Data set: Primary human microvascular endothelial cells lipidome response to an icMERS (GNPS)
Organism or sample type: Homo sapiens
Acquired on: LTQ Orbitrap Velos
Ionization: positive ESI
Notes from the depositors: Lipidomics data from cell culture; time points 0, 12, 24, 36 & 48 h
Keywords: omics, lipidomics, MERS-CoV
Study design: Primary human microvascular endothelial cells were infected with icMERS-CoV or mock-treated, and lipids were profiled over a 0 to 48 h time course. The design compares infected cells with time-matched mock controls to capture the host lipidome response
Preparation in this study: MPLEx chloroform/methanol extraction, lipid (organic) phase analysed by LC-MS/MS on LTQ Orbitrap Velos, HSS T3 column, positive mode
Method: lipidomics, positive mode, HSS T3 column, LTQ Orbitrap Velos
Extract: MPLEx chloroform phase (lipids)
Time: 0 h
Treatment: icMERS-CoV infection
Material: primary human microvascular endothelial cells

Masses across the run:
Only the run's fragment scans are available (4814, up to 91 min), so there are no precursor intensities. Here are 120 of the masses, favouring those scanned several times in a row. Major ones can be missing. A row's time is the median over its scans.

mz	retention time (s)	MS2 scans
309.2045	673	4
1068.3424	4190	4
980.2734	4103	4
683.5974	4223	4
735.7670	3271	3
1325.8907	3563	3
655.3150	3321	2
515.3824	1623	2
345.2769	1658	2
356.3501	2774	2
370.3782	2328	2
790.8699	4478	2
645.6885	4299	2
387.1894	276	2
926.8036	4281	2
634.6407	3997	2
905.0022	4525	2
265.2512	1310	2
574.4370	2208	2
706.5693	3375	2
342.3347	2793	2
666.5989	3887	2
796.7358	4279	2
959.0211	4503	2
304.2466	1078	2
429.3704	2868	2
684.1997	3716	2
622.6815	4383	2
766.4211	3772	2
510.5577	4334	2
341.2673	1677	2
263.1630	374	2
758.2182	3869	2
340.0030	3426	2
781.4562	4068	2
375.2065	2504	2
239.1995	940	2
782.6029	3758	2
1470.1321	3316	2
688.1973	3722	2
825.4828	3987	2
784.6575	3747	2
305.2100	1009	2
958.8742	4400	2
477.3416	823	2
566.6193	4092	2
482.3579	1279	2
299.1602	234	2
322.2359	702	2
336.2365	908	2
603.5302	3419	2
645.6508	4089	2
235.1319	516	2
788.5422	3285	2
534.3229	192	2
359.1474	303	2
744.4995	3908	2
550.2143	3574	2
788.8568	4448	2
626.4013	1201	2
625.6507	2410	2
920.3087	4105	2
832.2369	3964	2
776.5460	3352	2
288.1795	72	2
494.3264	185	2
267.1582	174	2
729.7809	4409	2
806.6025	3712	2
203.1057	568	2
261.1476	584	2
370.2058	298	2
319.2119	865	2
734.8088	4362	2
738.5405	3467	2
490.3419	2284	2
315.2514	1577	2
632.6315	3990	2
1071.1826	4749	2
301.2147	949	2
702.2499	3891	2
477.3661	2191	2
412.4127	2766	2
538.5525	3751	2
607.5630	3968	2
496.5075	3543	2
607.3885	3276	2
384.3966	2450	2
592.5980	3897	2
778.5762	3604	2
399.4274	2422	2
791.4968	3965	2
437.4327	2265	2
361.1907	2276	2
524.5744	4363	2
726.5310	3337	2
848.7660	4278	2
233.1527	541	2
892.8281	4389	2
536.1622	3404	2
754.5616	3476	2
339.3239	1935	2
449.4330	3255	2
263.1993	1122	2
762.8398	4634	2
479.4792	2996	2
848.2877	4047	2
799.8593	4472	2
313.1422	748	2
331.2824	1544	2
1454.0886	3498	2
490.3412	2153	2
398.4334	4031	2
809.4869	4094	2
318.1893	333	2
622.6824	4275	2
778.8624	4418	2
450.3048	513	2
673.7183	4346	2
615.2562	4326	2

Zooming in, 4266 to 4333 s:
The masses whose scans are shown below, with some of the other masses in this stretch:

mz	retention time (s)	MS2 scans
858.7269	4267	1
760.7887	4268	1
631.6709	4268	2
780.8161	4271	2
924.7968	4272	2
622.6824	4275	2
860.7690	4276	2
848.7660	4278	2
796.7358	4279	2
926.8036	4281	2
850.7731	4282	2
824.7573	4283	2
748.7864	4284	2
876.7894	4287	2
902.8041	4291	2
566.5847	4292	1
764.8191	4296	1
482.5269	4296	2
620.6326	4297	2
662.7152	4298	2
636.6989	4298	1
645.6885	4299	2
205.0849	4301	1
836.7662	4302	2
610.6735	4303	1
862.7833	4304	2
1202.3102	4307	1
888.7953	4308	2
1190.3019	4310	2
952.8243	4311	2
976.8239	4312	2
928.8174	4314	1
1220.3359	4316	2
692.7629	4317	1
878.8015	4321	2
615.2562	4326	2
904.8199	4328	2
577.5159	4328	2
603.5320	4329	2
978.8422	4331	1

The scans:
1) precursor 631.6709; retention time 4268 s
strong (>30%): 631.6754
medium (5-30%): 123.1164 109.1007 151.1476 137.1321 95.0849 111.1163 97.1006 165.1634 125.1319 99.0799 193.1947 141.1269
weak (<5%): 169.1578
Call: Ion formula probably C44H87O+. Confidence 0.59.
Peaks: m/z 631.6754 C44H87O+ precursor; m/z 193.1947 C14H25+; m/z 169.1578 C11H21O+; m/z 165.1634 C12H21+; m/z 151.1476 C11H19+; m/z 141.1269 C9H17O+; m/z 137.1321 C10H17+; m/z 125.1319 C9H17+; m/z 123.1164 C9H15+; m/z 111.1163 C8H15+; m/z 109.1007 C8H13+; m/z 99.0799 C6H11O+; m/z 97.1006 C7H13+; m/z 95.0849 C7H11+

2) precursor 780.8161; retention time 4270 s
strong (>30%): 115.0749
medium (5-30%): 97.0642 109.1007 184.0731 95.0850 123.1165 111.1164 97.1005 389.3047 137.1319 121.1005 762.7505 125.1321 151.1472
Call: Low-mass fragments fit 151.1472 C11H19+, 137.1319 C10H17+, 125.1321 C9H17+, 123.1165 C9H15+, 121.1005 C9H13+, 111.1164 C8H15+, 109.1007 C8H13+, 97.1005 C7H13+, 95.0850 C7H11+.

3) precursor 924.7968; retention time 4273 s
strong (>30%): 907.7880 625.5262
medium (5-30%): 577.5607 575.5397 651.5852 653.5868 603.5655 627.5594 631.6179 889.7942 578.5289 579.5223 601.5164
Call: Ion formula C59H106NO6+; adduct and structure open.

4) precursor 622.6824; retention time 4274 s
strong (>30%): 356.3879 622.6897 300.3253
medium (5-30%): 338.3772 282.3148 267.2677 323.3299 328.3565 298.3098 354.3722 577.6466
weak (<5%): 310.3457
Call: Candidate ion formulas, none certain: C42H88NO+ 0.81. Assuming C42H88NO+: fragment formulas: 356.3879 C23H50NO+, 354.3722 C23H48NO+, 338.3772 C23H48N+, 328.3565 C21H46NO+, 323.3299 C22H43O+, 310.3457 C21H44N+, 300.3253 C19H42NO+, 298.3098 C19H40NO+, 282.3148 C19H40N+, 267.2677 C18H35O+.

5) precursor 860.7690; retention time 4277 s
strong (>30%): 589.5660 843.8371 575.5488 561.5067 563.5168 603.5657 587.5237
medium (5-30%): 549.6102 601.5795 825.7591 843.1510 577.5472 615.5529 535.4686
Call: Ion formula probably C54H102NO6+. A better scan would help confirm this.

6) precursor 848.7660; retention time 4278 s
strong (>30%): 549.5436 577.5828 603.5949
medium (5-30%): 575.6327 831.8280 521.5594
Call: Ion formula probably C53H102NO6+. Confidence 0.79.

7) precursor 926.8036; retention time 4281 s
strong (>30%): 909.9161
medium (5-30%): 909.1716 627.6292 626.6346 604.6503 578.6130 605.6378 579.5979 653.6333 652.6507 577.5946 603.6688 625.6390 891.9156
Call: Ion formula probably C59H106NO6+. What was isolated is the M+2 isotope of that ion.

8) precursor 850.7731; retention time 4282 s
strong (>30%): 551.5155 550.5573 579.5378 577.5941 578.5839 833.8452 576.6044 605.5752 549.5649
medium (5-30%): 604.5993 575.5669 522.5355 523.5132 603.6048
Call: Ion formula C53H102NO6+; adduct and structure open. What was isolated is the M+2 isotope of that ion.

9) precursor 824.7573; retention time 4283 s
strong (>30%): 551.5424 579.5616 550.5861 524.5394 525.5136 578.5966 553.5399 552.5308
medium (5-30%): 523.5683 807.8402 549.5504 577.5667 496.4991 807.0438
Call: Ion formula probably C51H100NO6+. What was isolated is the M+2 isotope of that ion.

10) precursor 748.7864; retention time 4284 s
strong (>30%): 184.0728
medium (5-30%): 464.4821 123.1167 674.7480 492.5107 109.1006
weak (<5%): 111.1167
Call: Low-mass fragments fit 123.1167 C9H15+, 109.1006 C8H13+.

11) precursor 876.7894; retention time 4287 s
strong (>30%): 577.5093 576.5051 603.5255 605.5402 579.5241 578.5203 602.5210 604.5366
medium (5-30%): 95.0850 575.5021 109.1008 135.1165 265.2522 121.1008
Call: Low-mass fragments fit 135.1165 C10H15+, 121.1008 C9H13+, 109.1008 C8H13+, 95.0850 C7H11+.

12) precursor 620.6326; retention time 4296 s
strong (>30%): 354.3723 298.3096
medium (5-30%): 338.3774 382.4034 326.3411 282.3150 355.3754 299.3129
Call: Ion formula C41H82NO2+; adduct and structure open. Confidence 0.97.
Peaks: m/z 382.4034 C25H52NO+; m/z 354.3723 C23H48NO+; m/z 338.3774 C23H48N+; m/z 326.3411 C21H44NO+; m/z 298.3096 C19H40NO+; m/z 282.3150 C19H40N+

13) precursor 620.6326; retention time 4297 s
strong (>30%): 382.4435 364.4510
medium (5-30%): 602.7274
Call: Ion formula C41H82NO2+; adduct and structure open. A better scan would help confirm this.

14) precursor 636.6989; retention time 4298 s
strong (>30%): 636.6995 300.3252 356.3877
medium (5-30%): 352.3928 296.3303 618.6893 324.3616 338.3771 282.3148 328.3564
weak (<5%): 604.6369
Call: Ion formula probably C43H90NO+. Confidence 0.66.
Peaks: m/z 636.6995 C43H90NO+ precursor; m/z 618.6893 C43H88N+ (loss of H2O); m/z 356.3877 C23H50NO+; m/z 352.3928 C24H50N+; m/z 338.3771 C23H48N+; m/z 328.3564 C21H46NO+; m/z 324.3616 C22H46N+; m/z 300.3252 C19H42NO+; m/z 296.3303 C20H42N+; m/z 282.3148 C19H40N+

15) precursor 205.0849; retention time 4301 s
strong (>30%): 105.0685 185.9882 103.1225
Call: Ion formula probably C12H13O3+. A better scan would help confirm this.

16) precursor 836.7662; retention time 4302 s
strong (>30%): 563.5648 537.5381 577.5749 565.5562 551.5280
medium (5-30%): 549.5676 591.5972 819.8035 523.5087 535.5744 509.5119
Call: Ion formula probably C52H102NO6+.

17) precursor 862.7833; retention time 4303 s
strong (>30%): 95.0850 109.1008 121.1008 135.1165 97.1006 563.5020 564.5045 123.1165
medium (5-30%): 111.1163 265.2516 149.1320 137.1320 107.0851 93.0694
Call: Lipid: TG 51:2 (C54H100O6, [M+NH4]+).
Peaks: m/z 563.5020 C36H67O4+; m/z 265.2516 C18H33O+; m/z 149.1320 C11H17+; m/z 137.1320 C10H17+; m/z 135.1165 C10H15+; m/z 123.1165 C9H15+; m/z 121.1008 C9H13+; m/z 111.1163 C8H15+; m/z 109.1008 C8H13+; m/z 107.0851 C8H11+; m/z 97.1006 C7H13+; m/z 95.0850 C7H11+; m/z 93.0694 C7H9+

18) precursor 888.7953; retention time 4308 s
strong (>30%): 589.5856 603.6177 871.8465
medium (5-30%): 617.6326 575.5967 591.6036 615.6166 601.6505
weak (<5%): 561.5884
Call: Ion formula C56H106NO6+; adduct and structure open. A better scan would help confirm this. Much of the strong signal is not assigned to this ion.

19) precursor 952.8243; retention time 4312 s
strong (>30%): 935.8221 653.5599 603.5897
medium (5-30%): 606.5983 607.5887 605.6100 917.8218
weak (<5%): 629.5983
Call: Ion formula probably C61H110NO6+. Confidence 0.75.
Peaks: m/z 935.8221 C61H109NO5+•; m/z 629.5983 C46H77+; m/z 606.5983 C43H76N+

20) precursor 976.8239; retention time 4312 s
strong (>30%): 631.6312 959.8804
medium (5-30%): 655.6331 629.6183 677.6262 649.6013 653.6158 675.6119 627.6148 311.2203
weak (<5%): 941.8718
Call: Ion formula C63H110NO6+; adduct and structure open. A better scan would help confirm this.

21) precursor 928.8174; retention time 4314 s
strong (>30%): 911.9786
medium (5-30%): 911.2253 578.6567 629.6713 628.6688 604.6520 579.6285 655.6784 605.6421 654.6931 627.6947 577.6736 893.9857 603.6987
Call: Ion formula probably C59H108NO6+. What was isolated is the M+2 isotope of that ion.

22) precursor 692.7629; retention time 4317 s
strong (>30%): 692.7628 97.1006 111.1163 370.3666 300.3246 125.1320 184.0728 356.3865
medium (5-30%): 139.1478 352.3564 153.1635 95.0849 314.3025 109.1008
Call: Likely inorganic or metal-containing ion. A better scan would help confirm this. Confidence 0.78.

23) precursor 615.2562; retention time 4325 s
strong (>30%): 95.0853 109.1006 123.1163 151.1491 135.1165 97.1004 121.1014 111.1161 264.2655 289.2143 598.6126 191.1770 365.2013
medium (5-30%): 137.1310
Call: Low-mass fragments fit 135.1165 C10H15+, 123.1163 C9H15+, 121.1014 C9H13+, 111.1161 C8H15+, 109.1006 C8H13+, 97.1004 C7H13+, 95.0853 C7H11+.

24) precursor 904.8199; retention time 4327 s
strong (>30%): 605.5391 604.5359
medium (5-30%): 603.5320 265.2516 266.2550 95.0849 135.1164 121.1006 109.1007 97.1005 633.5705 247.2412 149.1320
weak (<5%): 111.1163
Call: Low-mass fragments fit 149.1320 C11H17+, 135.1164 C10H15+, 121.1006 C9H13+, 109.1007 C8H13+, 97.1005 C7H13+, 95.0849 C7H11+.

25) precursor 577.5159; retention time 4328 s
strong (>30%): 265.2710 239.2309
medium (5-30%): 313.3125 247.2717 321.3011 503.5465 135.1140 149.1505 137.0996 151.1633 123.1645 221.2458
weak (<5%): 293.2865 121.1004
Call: Ion formula probably C37H69O4+.

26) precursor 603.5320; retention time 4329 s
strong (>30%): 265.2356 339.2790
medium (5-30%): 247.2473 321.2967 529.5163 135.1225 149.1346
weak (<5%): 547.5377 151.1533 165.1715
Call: Ion formula probably C39H71O4+. A better scan would help confirm this.

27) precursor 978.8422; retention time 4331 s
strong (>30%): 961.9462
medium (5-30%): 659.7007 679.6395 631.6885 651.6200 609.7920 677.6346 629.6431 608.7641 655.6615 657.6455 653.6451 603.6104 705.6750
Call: Ion formula probably C63H112NO6+.

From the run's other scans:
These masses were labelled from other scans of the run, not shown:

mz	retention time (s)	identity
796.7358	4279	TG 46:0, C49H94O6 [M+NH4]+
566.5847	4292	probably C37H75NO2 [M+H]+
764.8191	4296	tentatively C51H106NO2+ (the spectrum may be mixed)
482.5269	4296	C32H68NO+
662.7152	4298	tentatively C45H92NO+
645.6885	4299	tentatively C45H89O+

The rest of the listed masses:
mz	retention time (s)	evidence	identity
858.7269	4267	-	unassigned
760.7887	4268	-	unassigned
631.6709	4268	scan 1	tentatively C44H87O+
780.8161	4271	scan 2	unassigned
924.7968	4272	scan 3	probably C59H106NO6+
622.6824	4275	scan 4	unassigned
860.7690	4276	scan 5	tentatively C54H102NO6+
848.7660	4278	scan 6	tentatively C53H102NO6+
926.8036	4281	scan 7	perhaps an isotope peak of C59H106NO6+
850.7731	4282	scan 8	perhaps an isotope peak of C53H102NO6+
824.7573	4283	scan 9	perhaps an isotope peak of C51H100NO6+
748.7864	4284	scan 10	unassigned
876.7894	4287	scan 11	unassigned
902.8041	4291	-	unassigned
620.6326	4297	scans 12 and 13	C41H82NO2+
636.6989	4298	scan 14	tentatively C43H90NO+
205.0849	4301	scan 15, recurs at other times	tentatively C12H13O3+ (perhaps background, or a peak's tail)
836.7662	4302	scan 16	tentatively C52H102NO6+
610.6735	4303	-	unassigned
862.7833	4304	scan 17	TG 51:2, C54H100O6 [M+NH4]+
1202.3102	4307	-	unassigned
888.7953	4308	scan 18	probably C56H106NO6+ (the spectrum may be mixed)
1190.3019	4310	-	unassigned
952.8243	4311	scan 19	tentatively C61H110NO6+
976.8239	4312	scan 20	probably C63H110NO6+
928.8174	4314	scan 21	perhaps an isotope peak of C59H108NO6+
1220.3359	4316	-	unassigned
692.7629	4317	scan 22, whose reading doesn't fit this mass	unassigned
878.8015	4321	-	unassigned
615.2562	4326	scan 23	unassigned
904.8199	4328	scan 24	unassigned
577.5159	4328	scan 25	tentatively C37H69O4+
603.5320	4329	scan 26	tentatively C39H71O4+
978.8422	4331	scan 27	tentatively C63H112NO6+